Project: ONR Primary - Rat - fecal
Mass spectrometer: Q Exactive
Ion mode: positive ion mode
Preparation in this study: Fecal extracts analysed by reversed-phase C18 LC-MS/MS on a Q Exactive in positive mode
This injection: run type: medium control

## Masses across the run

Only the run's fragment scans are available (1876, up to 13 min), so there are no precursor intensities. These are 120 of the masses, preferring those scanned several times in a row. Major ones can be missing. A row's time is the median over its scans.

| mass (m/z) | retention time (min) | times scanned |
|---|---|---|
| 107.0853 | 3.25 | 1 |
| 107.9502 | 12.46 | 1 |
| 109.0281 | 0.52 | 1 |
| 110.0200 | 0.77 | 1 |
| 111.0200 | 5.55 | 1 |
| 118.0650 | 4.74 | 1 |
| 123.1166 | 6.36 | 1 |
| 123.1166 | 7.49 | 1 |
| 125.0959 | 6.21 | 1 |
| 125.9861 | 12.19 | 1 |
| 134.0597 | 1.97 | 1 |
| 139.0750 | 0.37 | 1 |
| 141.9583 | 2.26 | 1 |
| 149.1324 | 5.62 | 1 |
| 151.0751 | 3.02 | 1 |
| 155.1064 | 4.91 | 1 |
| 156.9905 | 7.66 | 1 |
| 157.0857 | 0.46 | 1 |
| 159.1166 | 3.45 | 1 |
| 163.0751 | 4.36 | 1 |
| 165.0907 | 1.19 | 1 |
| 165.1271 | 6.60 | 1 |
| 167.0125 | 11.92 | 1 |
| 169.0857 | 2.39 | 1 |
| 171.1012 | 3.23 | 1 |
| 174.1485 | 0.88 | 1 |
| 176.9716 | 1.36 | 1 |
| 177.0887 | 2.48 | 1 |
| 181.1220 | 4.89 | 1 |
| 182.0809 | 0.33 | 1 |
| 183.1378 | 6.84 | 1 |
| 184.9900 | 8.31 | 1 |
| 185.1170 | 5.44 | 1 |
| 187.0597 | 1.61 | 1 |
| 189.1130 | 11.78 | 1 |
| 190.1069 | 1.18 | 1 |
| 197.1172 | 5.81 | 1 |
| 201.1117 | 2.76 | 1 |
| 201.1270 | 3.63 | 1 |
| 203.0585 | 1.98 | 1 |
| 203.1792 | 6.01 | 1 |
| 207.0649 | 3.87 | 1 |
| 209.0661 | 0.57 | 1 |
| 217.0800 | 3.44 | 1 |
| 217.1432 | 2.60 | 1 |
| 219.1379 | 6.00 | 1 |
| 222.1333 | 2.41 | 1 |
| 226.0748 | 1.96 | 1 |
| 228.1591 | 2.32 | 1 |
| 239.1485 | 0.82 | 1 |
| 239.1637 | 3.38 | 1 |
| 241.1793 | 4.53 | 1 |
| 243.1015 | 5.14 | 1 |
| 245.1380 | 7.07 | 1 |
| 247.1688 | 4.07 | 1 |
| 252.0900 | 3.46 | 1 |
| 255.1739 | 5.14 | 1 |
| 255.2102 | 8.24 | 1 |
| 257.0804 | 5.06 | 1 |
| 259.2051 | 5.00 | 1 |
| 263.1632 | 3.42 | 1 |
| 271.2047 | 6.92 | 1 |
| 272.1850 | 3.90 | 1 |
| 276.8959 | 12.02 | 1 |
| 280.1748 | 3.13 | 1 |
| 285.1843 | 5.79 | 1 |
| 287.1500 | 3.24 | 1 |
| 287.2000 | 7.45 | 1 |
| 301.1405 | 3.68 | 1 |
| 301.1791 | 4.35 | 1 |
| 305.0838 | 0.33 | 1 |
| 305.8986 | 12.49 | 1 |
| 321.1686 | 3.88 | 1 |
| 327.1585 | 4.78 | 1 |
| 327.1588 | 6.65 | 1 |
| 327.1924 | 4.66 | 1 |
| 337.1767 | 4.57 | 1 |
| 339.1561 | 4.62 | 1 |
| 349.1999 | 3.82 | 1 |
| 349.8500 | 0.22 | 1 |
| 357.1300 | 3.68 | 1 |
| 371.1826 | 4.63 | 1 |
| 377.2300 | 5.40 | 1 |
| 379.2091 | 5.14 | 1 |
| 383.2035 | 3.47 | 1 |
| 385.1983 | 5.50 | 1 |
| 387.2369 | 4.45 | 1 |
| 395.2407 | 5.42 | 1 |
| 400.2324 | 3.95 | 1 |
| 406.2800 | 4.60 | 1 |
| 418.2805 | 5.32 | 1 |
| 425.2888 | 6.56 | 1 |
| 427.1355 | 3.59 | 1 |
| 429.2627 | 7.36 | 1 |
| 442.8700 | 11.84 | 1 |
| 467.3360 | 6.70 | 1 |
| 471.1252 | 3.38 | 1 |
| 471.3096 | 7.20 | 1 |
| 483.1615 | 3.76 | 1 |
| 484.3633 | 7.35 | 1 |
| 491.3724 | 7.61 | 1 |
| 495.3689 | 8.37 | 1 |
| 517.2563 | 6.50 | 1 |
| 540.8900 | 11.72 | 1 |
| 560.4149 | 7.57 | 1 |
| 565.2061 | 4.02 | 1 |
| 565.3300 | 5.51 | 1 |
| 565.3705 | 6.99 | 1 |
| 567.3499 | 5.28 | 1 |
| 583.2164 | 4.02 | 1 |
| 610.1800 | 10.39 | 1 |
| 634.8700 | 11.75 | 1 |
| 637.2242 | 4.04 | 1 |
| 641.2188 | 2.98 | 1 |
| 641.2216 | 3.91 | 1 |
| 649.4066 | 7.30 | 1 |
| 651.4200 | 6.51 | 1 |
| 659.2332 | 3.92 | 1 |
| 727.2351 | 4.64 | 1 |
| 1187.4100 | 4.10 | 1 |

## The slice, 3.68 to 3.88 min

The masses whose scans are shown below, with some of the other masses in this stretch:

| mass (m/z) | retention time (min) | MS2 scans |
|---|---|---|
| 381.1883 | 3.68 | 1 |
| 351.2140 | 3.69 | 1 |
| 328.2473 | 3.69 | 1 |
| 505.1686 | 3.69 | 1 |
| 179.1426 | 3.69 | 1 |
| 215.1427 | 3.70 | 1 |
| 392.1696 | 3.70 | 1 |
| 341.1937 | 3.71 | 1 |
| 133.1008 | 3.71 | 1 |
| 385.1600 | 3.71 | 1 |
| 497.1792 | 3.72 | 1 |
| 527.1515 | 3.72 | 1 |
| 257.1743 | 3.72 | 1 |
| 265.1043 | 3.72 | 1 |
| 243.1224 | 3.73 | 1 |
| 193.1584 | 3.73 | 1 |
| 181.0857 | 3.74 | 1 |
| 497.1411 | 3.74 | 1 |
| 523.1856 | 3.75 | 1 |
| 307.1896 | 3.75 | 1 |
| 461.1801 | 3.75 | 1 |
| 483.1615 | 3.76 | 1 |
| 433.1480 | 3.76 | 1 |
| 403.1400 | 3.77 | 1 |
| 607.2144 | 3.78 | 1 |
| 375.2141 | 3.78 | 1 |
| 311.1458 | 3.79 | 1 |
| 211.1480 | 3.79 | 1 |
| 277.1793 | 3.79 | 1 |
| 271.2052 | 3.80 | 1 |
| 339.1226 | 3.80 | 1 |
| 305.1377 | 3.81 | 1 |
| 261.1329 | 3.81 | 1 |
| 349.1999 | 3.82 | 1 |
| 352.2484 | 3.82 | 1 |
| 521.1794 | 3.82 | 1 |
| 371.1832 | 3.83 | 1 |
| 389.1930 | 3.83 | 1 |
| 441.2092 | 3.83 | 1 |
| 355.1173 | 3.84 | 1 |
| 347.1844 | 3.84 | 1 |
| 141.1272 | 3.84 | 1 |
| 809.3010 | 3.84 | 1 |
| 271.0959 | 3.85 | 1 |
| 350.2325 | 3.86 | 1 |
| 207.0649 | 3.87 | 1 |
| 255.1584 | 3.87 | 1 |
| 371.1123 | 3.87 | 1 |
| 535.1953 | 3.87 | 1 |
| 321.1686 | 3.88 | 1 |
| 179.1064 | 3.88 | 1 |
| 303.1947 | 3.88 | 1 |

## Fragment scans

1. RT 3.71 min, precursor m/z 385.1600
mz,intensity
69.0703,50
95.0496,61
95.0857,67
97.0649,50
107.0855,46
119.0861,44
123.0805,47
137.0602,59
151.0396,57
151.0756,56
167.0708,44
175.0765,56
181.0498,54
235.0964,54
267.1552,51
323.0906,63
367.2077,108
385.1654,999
By mass alone: 151.0756 C9H11O2+, 123.0805 C8H11O+, 107.0855 C8H11+, 97.0649 C6H9O+, 95.0857 C7H11+, 95.0496 C6H7O+, 69.0703 C5H9+.

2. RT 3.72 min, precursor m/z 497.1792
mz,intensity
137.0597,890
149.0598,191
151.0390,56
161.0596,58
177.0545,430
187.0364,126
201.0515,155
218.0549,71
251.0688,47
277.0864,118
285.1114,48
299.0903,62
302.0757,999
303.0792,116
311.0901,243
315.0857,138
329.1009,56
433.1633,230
C27H29O9+; most likely C27H28O9 as [M+H]+. No structure assigned.
Assigned peaks:
- m/z 137.0597 C8H9O2+
- m/z 149.0598 C9H9O2+
- m/z 151.0390 C8H7O3+
- m/z 161.0596 C10H9O2+
- m/z 177.0545 C10H9O3+
- m/z 277.0864 C18H13O3+
- m/z 285.1114 C17H17O4+
- m/z 299.0903 C17H15O5+
- m/z 315.0857 C17H15O6+
- m/z 329.1009 C18H17O6+
- m/z 433.1633 C26H25O6+

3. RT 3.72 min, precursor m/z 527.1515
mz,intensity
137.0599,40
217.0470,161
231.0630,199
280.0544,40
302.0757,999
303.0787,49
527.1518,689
C25H28NaO11+; most likely C25H28O11 as [M+Na]+. No structure assigned.
Assigned peaks:
- m/z 137.0599 C8H9O2+
- m/z 217.0470 C10H10NaO4+
- m/z 231.0630 C11H12NaO4+
- m/z 302.0757 C14H15NaO6+•
- m/z 527.1518 precursor

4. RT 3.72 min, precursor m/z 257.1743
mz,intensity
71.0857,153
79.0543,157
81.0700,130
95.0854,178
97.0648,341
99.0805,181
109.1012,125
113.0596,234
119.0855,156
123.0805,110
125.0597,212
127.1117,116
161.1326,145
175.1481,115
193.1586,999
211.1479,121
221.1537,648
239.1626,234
Composition C14H25O4+; not identified further.
Assigned peaks:
- m/z 71.0857 C5H11+
- m/z 79.0543 C6H7+
- m/z 81.0700 C6H9+
- m/z 95.0854 C7H11+
- m/z 97.0648 C6H9O+
- m/z 99.0805 C6H11O+
- m/z 109.1012 C8H13+
- m/z 113.0596 C6H9O2+
- m/z 119.0855 C9H11+
- m/z 123.0805 C8H11O+
- m/z 125.0597 C7H9O2+
- m/z 127.1117 C8H15O+
- m/z 161.1326 C12H17+
- m/z 175.1481 C13H19+
- m/z 193.1586 C13H21O+
- m/z 221.1537 C14H21O2+

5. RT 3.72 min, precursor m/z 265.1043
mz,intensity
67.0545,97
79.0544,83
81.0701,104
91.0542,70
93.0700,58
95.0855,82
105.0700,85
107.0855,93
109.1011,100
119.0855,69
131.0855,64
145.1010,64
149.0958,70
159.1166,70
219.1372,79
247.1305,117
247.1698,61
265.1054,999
Composition C12H18NaO5+; not identified further. This ion alone may not settle the call.
Assigned peaks:
- m/z 67.0545 C5H7+
- m/z 79.0544 C6H7+
- m/z 81.0701 C6H9+
- m/z 91.0542 C7H7+
- m/z 93.0700 C7H9+
- m/z 95.0855 C7H11+
- m/z 105.0700 C8H9+
- m/z 107.0855 C8H11+
- m/z 109.1011 C8H13+
- m/z 119.0855 C9H11+
- m/z 131.0855 C10H11+
- m/z 145.1010 C11H13+
- m/z 149.0958 C10H13O+
- m/z 265.1054 precursor

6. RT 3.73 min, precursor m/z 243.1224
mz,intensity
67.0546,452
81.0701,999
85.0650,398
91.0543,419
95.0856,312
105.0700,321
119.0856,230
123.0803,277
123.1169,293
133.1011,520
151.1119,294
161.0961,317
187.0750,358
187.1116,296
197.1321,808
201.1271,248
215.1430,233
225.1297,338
Composition C12H19O5+; not identified further.
Assigned peaks:
- m/z 67.0546 C5H7+
- m/z 81.0701 C6H9+
- m/z 85.0650 C5H9O+
- m/z 91.0543 C7H7+
- m/z 95.0856 C7H11+
- m/z 105.0700 C8H9+
- m/z 119.0856 C9H11+
- m/z 123.0803 C8H11O+
- m/z 123.1169 C9H15+
- m/z 133.1011 C10H13+
- m/z 151.1119 C10H15O+
- m/z 161.0961 C11H13O+

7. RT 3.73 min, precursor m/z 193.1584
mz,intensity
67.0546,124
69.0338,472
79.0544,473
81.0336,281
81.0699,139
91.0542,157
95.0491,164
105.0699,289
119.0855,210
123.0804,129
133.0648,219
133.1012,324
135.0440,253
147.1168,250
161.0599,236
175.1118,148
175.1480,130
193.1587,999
Composition C13H21O+; not identified further. May be an in-source fragment.
Assigned peaks:
- m/z 67.0546 C5H7+
- m/z 69.0338 C4H5O+
- m/z 79.0544 C6H7+
- m/z 81.0336 C5H5O+
- m/z 81.0699 C6H9+
- m/z 91.0542 C7H7+
- m/z 95.0491 C6H7O+
- m/z 105.0699 C8H9+
- m/z 119.0855 C9H11+
- m/z 123.0804 C8H11O+
- m/z 133.1012 C10H13+
- m/z 147.1168 C11H15+
- m/z 175.1480 C13H19+
- m/z 193.1587 precursor

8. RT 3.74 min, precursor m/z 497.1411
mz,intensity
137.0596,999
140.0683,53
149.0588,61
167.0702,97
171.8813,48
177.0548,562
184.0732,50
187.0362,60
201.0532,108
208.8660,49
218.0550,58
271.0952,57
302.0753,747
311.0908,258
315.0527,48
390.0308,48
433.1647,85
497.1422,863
Best ion formula, uncertain: C24H26NaO10+. This ion alone may not settle the call.
Assigned peaks:
- m/z 137.0596 C8H9O2+
- m/z 149.0588 C9H9O2+
- m/z 167.0702 C9H11O3+
- m/z 177.0548 C10H9O3+
- m/z 187.0362 C9H8NaO3+
- m/z 302.0753 C14H15NaO6+•
- m/z 311.0908 C18H15O5+
- m/z 497.1422 precursor

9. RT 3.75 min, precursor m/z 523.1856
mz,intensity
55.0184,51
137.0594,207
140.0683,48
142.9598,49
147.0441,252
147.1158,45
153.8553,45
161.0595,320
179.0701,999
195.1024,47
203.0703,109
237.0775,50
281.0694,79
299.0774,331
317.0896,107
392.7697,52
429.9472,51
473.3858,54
Best ion formula, uncertain: C29H29O9+. The selected precursor is its M+2 isotope peak.

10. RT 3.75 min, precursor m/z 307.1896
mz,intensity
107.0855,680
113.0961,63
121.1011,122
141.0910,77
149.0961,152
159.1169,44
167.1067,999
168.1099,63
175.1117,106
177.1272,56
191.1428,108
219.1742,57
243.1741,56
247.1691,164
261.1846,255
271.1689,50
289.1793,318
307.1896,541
Best ion formula, uncertain: C18H27O4+.
Assigned peaks:
- m/z 107.0855 C8H11+
- m/z 113.0961 C7H13O+
- m/z 121.1011 C9H13+
- m/z 141.0910 C8H13O2+
- m/z 149.0961 C10H13O+
- m/z 159.1169 C12H15+
- m/z 167.1067 C10H15O2+
- m/z 175.1117 C12H15O+
- m/z 177.1272 C12H17O+
- m/z 191.1428 C13H19O+
- m/z 219.1742 C15H23O+
- m/z 243.1741 C17H23O+
- m/z 247.1691 C16H23O2+
- m/z 261.1846 C17H25O2+
- m/z 271.1689 C18H23O2+
- m/z 289.1793 C18H25O3+
- m/z 307.1896 precursor

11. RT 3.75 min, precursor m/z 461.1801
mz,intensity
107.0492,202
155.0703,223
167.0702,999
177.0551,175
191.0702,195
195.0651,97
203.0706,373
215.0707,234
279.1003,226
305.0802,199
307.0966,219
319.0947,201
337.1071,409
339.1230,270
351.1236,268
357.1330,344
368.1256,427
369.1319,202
C24H29O9+; most likely C24H28O9 as [M+H]+. No structure assigned.
Assigned peaks:
- m/z 107.0492 C7H7O+
- m/z 155.0703 C8H11O3+
- m/z 167.0702 C9H11O3+
- m/z 177.0551 C10H9O3+
- m/z 191.0702 C11H11O3+
- m/z 195.0651 C10H11O4+
- m/z 203.0706 C12H11O3+
- m/z 215.0707 C13H11O3+
- m/z 339.1230 C20H19O5+
- m/z 351.1236 C21H19O5+
- m/z 357.1330 C20H21O6+
- m/z 368.1256 C21H20O6+•

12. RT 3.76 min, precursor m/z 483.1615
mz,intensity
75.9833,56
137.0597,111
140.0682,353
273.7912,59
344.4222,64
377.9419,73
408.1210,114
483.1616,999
Comes out with scan 11, and together they fit one molecule, C24H28O9, as [M+H]+ there and [M+Na]+ here. So this ion is probably C24H28NaO9+.

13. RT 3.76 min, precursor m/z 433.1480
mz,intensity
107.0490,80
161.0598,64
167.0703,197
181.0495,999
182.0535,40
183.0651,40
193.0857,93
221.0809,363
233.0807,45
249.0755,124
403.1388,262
C22H25O9+; most likely C22H24O9 as [M+H]+. No structure assigned.
Assigned peaks:
- m/z 107.0490 C7H7O+
- m/z 161.0598 C10H9O2+
- m/z 167.0703 C9H11O3+
- m/z 181.0495 C9H9O4+
- m/z 183.0651 C9H11O4+
- m/z 193.0857 C11H13O3+
- m/z 221.0809 C12H13O4+
- m/z 233.0807 C13H13O4+
- m/z 249.0755 C13H13O5+
- m/z 403.1388 C21H23O8+
Possible structures for C22H24O9 [M+H]+ (probability):
- 0.18 C=C(C(=O)c1cc(OC)c(O)c(OC)c1)C(CO)C(=O)c1cc(OC)c(O)c(OC)c1
- 0.09 COc1cc(C2OC(=O)C3C(c4cc(OC)c(O)c(OC)c4)OCC23)cc(OC)c1O (in silico)
- 0.73 something else

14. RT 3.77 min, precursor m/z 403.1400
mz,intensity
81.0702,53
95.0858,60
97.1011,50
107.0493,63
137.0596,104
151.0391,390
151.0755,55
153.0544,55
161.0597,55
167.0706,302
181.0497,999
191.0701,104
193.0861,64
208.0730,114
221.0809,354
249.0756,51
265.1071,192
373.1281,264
Composition C21H23O8+; not identified further.
Assigned peaks:
- m/z 81.0702 C6H9+
- m/z 95.0858 C7H11+
- m/z 97.1011 C7H13+
- m/z 107.0493 C7H7O+
- m/z 137.0596 C8H9O2+
- m/z 151.0391 C8H7O3+
- m/z 151.0755 C9H11O2+
- m/z 153.0544 C8H9O3+
- m/z 161.0597 C10H9O2+
- m/z 167.0706 C9H11O3+
- m/z 181.0497 C9H9O4+
- m/z 191.0701 C11H11O3+
- m/z 193.0861 C11H13O3+
- m/z 208.0730 C11H12O4+•
- m/z 221.0809 C12H13O4+
- m/z 249.0756 C13H13O5+
- m/z 265.1071 C14H17O5+
- m/z 373.1281 C20H21O7+

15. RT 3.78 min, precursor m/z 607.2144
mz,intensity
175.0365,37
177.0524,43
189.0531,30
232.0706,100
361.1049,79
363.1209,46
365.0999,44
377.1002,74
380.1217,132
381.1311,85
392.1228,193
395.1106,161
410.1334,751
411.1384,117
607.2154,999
C31H36NaO11+; most likely C31H36O11 as [M+Na]+. No structure assigned. Likely class: 2-arylbenzofuran flavonoids.
Assigned peaks:
- m/z 175.0365 C8H8NaO3+
- m/z 177.0524 C8H10NaO3+
- m/z 232.0706 C11H13NaO4+•
- m/z 361.1049 C20H18NaO5+
- m/z 363.1209 C20H20NaO5+
- m/z 365.0999 C19H18NaO6+
- m/z 377.1002 C20H18NaO6+
- m/z 380.1217 C20H21NaO6+•
- m/z 381.1311 C20H22NaO6+
- m/z 392.1228 C21H21NaO6+•
- m/z 395.1106 C20H20NaO7+
- m/z 410.1334 C21H23NaO7+•
- m/z 607.2154 precursor
Possible structures for C31H36O11 [M+Na]+ (probability):
- 0.47 buddlenol B, COc1cc(C(O)C(CO)Oc2c(OC)cc(C3Oc4c(OC)cc(C=CCO)cc4C3CO)cc2OC)ccc1O
- 0.53 something else

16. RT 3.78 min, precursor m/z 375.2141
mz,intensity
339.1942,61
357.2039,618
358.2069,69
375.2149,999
C20H32NaO5+; most likely C20H32O5 as [M+Na]+. No structure assigned.
Assigned peaks:
- m/z 357.2039 C20H30NaO4+
- m/z 375.2149 precursor
Possible structures for C20H32O5 [M+Na]+ (probability):
- 0.14 Prostaglandin E2, CCCCCC(O)C=CC1C(O)CC(=O)C1CC=CCCCC(=O)O
- 0.11 PGI2, CCCCCC(O)C=CC1C(O)CC2OC(=CCCCC(=O)O)CC21
- 0.05 CC1=CC(=O)CC(C)(O)C2C(O)CC(C)(O)C2C(=O)C(C(C)C)CC1
- 0.70 something else

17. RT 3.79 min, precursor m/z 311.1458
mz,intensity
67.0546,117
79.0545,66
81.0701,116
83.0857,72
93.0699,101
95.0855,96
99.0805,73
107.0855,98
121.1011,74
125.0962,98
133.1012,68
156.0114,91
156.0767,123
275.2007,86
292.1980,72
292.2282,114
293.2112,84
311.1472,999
Best ion formula, uncertain: C14H24NaO6+. This ion alone may not settle the call.
Assigned peaks:
- m/z 67.0546 C5H7+
- m/z 79.0545 C6H7+
- m/z 81.0701 C6H9+
- m/z 83.0857 C6H11+
- m/z 93.0699 C7H9+
- m/z 95.0855 C7H11+
- m/z 99.0805 C6H11O+
- m/z 107.0855 C8H11+
- m/z 121.1011 C9H13+
- m/z 125.0962 C8H13O+
- m/z 133.1012 C10H13+
- m/z 311.1472 precursor

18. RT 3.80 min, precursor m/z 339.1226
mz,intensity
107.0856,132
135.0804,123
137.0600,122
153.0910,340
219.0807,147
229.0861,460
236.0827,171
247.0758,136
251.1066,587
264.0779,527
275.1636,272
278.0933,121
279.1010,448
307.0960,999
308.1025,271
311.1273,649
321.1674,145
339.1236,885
Composition C20H19O5+; not identified further.
Assigned peaks:
- m/z 107.0856 C8H11+
- m/z 135.0804 C9H11O+
- m/z 137.0600 C8H9O2+
- m/z 153.0910 C9H13O2+
- m/z 219.0807 C16H11O+
- m/z 229.0861 C14H13O3+
- m/z 236.0827 C16H12O2+•
- m/z 247.0758 C17H11O2+
- m/z 251.1066 C17H15O2+
- m/z 264.0779 C17H12O3+•
- m/z 278.0933 C18H14O3+•
- m/z 279.1010 C18H15O3+
- m/z 307.0960 C19H15O4+
- m/z 311.1273 C19H19O4+
- m/z 339.1236 precursor

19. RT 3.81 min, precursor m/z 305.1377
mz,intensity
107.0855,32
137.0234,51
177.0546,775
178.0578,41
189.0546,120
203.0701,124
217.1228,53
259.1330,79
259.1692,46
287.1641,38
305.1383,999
Composition C17H21O5+; not identified further. Likely class: Prenol lipids.
Assigned peaks:
- m/z 107.0855 C8H11+
- m/z 137.0234 C7H5O3+
- m/z 177.0546 C10H9O3+
- m/z 189.0546 C11H9O3+
- m/z 203.0701 C12H11O3+
- m/z 217.1228 C14H17O2+
- m/z 259.1330 C16H19O3+
- m/z 305.1383 precursor

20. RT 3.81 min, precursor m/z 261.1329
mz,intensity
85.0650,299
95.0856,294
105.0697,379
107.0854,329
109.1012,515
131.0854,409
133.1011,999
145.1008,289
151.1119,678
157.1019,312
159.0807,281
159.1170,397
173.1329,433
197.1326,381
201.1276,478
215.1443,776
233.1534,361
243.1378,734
Best ion formula, uncertain: C12H21O6+.
Assigned peaks:
- m/z 85.0650 C5H9O+
- m/z 95.0856 C7H11+
- m/z 105.0697 C8H9+
- m/z 107.0854 C8H11+
- m/z 109.1012 C8H13+
- m/z 131.0854 C10H11+
- m/z 133.1011 C10H13+
- m/z 145.1008 C11H13+
- m/z 151.1119 C10H15O+
- m/z 159.0807 C11H11O+

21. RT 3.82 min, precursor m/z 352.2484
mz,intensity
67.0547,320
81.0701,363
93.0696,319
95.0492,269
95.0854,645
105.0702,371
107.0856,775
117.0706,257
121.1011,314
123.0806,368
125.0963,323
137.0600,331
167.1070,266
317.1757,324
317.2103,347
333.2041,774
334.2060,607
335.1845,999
Best ion formula, uncertain: C20H34NO4+.
Assigned peaks:
- m/z 67.0547 C5H7+
- m/z 81.0701 C6H9+
- m/z 93.0696 C7H9+
- m/z 95.0492 C6H7O+
- m/z 95.0854 C7H11+
- m/z 105.0702 C8H9+
- m/z 107.0856 C8H11+
- m/z 117.0706 C9H9+
- m/z 121.1011 C9H13+
- m/z 123.0806 C8H11O+
- m/z 125.0963 C8H13O+
- m/z 137.0600 C8H9O2+
- m/z 167.1070 C10H15O2+
- m/z 317.2103 C20H29O3+

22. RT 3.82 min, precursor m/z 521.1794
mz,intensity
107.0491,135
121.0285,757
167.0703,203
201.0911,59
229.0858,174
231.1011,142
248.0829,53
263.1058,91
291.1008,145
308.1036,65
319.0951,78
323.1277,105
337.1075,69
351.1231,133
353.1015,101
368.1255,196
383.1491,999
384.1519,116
Composition C29H29O9+; not identified further.
Assigned peaks:
- m/z 107.0491 C7H7O+
- m/z 121.0285 C7H5O2+
- m/z 167.0703 C9H11O3+
- m/z 201.0911 C13H13O2+
- m/z 229.0858 C14H13O3+
- m/z 231.1011 C14H15O3+
- m/z 263.1058 C18H15O2+
- m/z 291.1008 C19H15O3+
- m/z 323.1277 C20H19O4+
- m/z 337.1075 C20H17O5+
- m/z 351.1231 C21H19O5+
- m/z 353.1015 C20H17O6+
- m/z 368.1255 C21H20O6+•
- m/z 383.1491 C22H23O6+

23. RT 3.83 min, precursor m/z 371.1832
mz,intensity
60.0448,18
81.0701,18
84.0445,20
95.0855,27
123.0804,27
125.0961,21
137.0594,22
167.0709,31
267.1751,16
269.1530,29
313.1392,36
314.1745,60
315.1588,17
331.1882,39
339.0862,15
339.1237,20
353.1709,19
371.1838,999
Best ion formula, uncertain: C20H28NaO5+. A better scan would help confirm this.
Assigned peaks:
- m/z 81.0701 C6H9+
- m/z 95.0855 C7H11+
- m/z 123.0804 C8H11O+
- m/z 125.0961 C8H13O+
- m/z 137.0594 C8H9O2+
- m/z 167.0709 C9H11O3+
- m/z 267.1751 C19H23O+
- m/z 269.1530 C18H21O2+
- m/z 315.1588 C19H23O4+
- m/z 371.1838 precursor

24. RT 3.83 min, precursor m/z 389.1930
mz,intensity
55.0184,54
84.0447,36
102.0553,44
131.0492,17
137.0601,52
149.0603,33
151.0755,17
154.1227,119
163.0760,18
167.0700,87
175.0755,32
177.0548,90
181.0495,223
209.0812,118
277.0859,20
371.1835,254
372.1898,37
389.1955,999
Best ion formula, uncertain: C20H30NaO6+.
Assigned peaks:
- m/z 55.0184 C3H3O+
- m/z 131.0492 C9H7O+
- m/z 137.0601 C8H9O2+
- m/z 149.0603 C9H9O2+
- m/z 151.0755 C9H11O2+
- m/z 163.0760 C10H11O2+
- m/z 167.0700 C9H11O3+
- m/z 175.0755 C11H11O2+
- m/z 177.0548 C10H9O3+
- m/z 181.0495 C9H9O4+
- m/z 209.0812 C11H13O4+
- m/z 371.1835 C20H28NaO5+
- m/z 389.1955 precursor

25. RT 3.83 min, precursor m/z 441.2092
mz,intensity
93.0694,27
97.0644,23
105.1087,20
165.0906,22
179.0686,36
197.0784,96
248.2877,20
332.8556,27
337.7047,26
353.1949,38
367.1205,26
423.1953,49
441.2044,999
By mass alone: 97.0644 C6H9O+, 93.0694 C7H9+.

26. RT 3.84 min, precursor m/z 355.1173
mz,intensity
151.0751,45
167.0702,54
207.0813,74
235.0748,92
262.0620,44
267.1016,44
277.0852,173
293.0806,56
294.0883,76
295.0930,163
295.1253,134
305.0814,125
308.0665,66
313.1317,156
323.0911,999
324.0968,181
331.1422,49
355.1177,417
Composition C20H19O6+; not identified further.
Assigned peaks:
- m/z 151.0751 C9H11O2+
- m/z 167.0702 C9H11O3+
- m/z 207.0813 C15H11O+
- m/z 235.0748 C16H11O2+
- m/z 267.1016 C17H15O3+
- m/z 277.0852 C18H13O3+
- m/z 293.0806 C18H13O4+
- m/z 305.0814 C19H13O4+
- m/z 323.0911 C19H15O5+
- m/z 355.1177 precursor

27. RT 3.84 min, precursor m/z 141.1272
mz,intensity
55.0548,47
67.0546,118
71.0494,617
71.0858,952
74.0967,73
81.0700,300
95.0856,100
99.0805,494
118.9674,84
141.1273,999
C9H17O+; most likely C9H16O as [M+H]+. No structure assigned.
Assigned peaks:
- m/z 55.0548 C4H7+
- m/z 67.0546 C5H7+
- m/z 71.0494 C4H7O+
- m/z 71.0858 C5H11+
- m/z 81.0700 C6H9+
- m/z 95.0856 C7H11+
- m/z 99.0805 C6H11O+
- m/z 141.1273 precursor
Possible structures for C9H16O [M+H]+ (probability):
- 0.12 1-Nonen-4-one, C=CCC(=O)CCCCC
- 0.88 something else

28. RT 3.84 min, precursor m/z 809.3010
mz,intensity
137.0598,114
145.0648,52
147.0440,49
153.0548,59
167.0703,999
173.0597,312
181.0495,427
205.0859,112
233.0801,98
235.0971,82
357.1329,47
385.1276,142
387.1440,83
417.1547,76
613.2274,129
C42H49O16+; most likely C42H48O16 as [M+H]+. No structure assigned.
Assigned peaks:
- m/z 137.0598 C8H9O2+
- m/z 145.0648 C10H9O+
- m/z 147.0440 C9H7O2+
- m/z 153.0548 C8H9O3+
- m/z 167.0703 C9H11O3+
- m/z 173.0597 C11H9O2+
- m/z 181.0495 C9H9O4+
- m/z 205.0859 C12H13O3+
- m/z 233.0801 C13H13O4+
- m/z 235.0971 C13H15O4+
- m/z 357.1329 C20H21O6+
- m/z 385.1276 C21H21O7+
- m/z 387.1440 C21H23O7+
- m/z 417.1547 C22H25O8+
- m/z 613.2274 C32H37O12+

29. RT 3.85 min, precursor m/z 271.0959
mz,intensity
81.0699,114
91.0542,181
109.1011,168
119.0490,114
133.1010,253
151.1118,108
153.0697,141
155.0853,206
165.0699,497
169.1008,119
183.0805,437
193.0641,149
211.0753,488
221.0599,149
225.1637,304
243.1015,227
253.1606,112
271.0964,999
Composition C16H15O4+; not identified further.
Assigned peaks:
- m/z 81.0699 C6H9+
- m/z 91.0542 C7H7+
- m/z 119.0490 C8H7O+
- m/z 153.0697 C12H9+
- m/z 155.0853 C12H11+
- m/z 165.0699 C13H9+
- m/z 169.1008 C13H13+
- m/z 183.0805 C13H11O+
- m/z 193.0641 C14H9O+
- m/z 211.0753 C14H11O2+
- m/z 221.0599 C15H9O2+
- m/z 243.1015 C15H15O3+
- m/z 271.0964 precursor

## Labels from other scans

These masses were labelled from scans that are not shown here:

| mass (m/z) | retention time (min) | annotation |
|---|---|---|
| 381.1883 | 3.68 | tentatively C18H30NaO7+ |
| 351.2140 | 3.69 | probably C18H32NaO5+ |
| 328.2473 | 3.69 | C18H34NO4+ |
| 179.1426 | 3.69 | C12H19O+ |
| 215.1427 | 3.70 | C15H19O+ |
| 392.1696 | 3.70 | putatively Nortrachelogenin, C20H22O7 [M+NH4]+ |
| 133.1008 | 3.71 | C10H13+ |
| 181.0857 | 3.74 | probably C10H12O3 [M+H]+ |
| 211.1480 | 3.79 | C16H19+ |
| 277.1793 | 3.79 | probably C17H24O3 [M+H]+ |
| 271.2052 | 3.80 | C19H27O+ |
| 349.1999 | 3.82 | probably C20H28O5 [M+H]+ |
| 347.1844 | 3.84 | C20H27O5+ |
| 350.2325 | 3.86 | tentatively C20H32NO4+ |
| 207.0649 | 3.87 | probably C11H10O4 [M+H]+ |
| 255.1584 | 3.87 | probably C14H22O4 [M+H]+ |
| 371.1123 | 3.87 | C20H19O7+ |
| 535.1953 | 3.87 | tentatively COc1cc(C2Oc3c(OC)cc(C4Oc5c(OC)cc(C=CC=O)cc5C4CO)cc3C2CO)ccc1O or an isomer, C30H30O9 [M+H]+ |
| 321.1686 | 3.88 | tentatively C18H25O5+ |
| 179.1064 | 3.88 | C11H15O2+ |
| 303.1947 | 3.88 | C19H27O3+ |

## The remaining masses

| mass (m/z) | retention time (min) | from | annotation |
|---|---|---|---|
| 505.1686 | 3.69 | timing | probably [M+H]+ of the molecule that gives 527.1515 (C25H28O11) |
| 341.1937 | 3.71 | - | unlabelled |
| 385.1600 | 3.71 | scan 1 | unlabelled |
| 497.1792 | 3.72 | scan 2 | probably C27H28O9 [M+H]+ |
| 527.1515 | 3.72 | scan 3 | probably C25H28O11 [M+Na]+ |
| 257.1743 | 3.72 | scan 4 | C14H25O4+ |
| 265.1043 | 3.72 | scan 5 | probably C12H18NaO5+ |
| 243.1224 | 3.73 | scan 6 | C12H19O5+ |
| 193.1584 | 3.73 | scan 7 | C13H21O+ |
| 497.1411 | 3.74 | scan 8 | tentatively C24H26NaO10+ |
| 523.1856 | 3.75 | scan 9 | perhaps an isotope peak of C29H29O9+ |
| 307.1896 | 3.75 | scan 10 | tentatively C18H27O4+ |
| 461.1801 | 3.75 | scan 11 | probably C24H28O9 [M+H]+ |
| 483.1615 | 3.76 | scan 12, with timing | probably [M+Na]+ of the molecule that gives 461.1801 (C24H28O9) |
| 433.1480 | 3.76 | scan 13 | probably C22H24O9 [M+H]+ |
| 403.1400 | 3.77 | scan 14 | C21H23O8+ |
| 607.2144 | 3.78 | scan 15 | probably C31H36O11 [M+Na]+ |
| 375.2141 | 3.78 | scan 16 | probably C20H32O5 [M+Na]+ |
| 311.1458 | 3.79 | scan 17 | tentatively C14H24NaO6+ |
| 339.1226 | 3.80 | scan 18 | C20H19O5+ |
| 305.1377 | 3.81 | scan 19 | C17H21O5+ |
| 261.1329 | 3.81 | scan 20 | tentatively C12H21O6+ |
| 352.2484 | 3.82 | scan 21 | tentatively C20H34NO4+ |
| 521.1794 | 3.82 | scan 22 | C29H29O9+ |
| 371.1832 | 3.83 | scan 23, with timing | probably [M+Na]+ of the molecule that gives 349.1999 (C20H28O5) |
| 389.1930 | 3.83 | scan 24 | tentatively C20H30NaO6+ |
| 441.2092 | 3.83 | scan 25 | unlabelled |
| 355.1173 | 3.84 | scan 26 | C20H19O6+ |
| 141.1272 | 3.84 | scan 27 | probably C9H16O [M+H]+ |
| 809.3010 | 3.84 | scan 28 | probably C42H48O16 [M+H]+ |
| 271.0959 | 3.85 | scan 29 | C16H15O4+ |

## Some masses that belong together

- At 3.72 min, 2 masses probably come from one molecule, C25H28O11: 527.1515 [M+Na]+ and 505.1686 [M+H]+.
- At 3.75 min, 2 masses probably come from one molecule, C24H28O9: 461.1801 [M+H]+ and 483.1615 [M+Na]+.
- At 3.82 min, 2 masses probably come from one molecule, C20H28O5: 349.1999 [M+H]+ and 371.1832 [M+Na]+.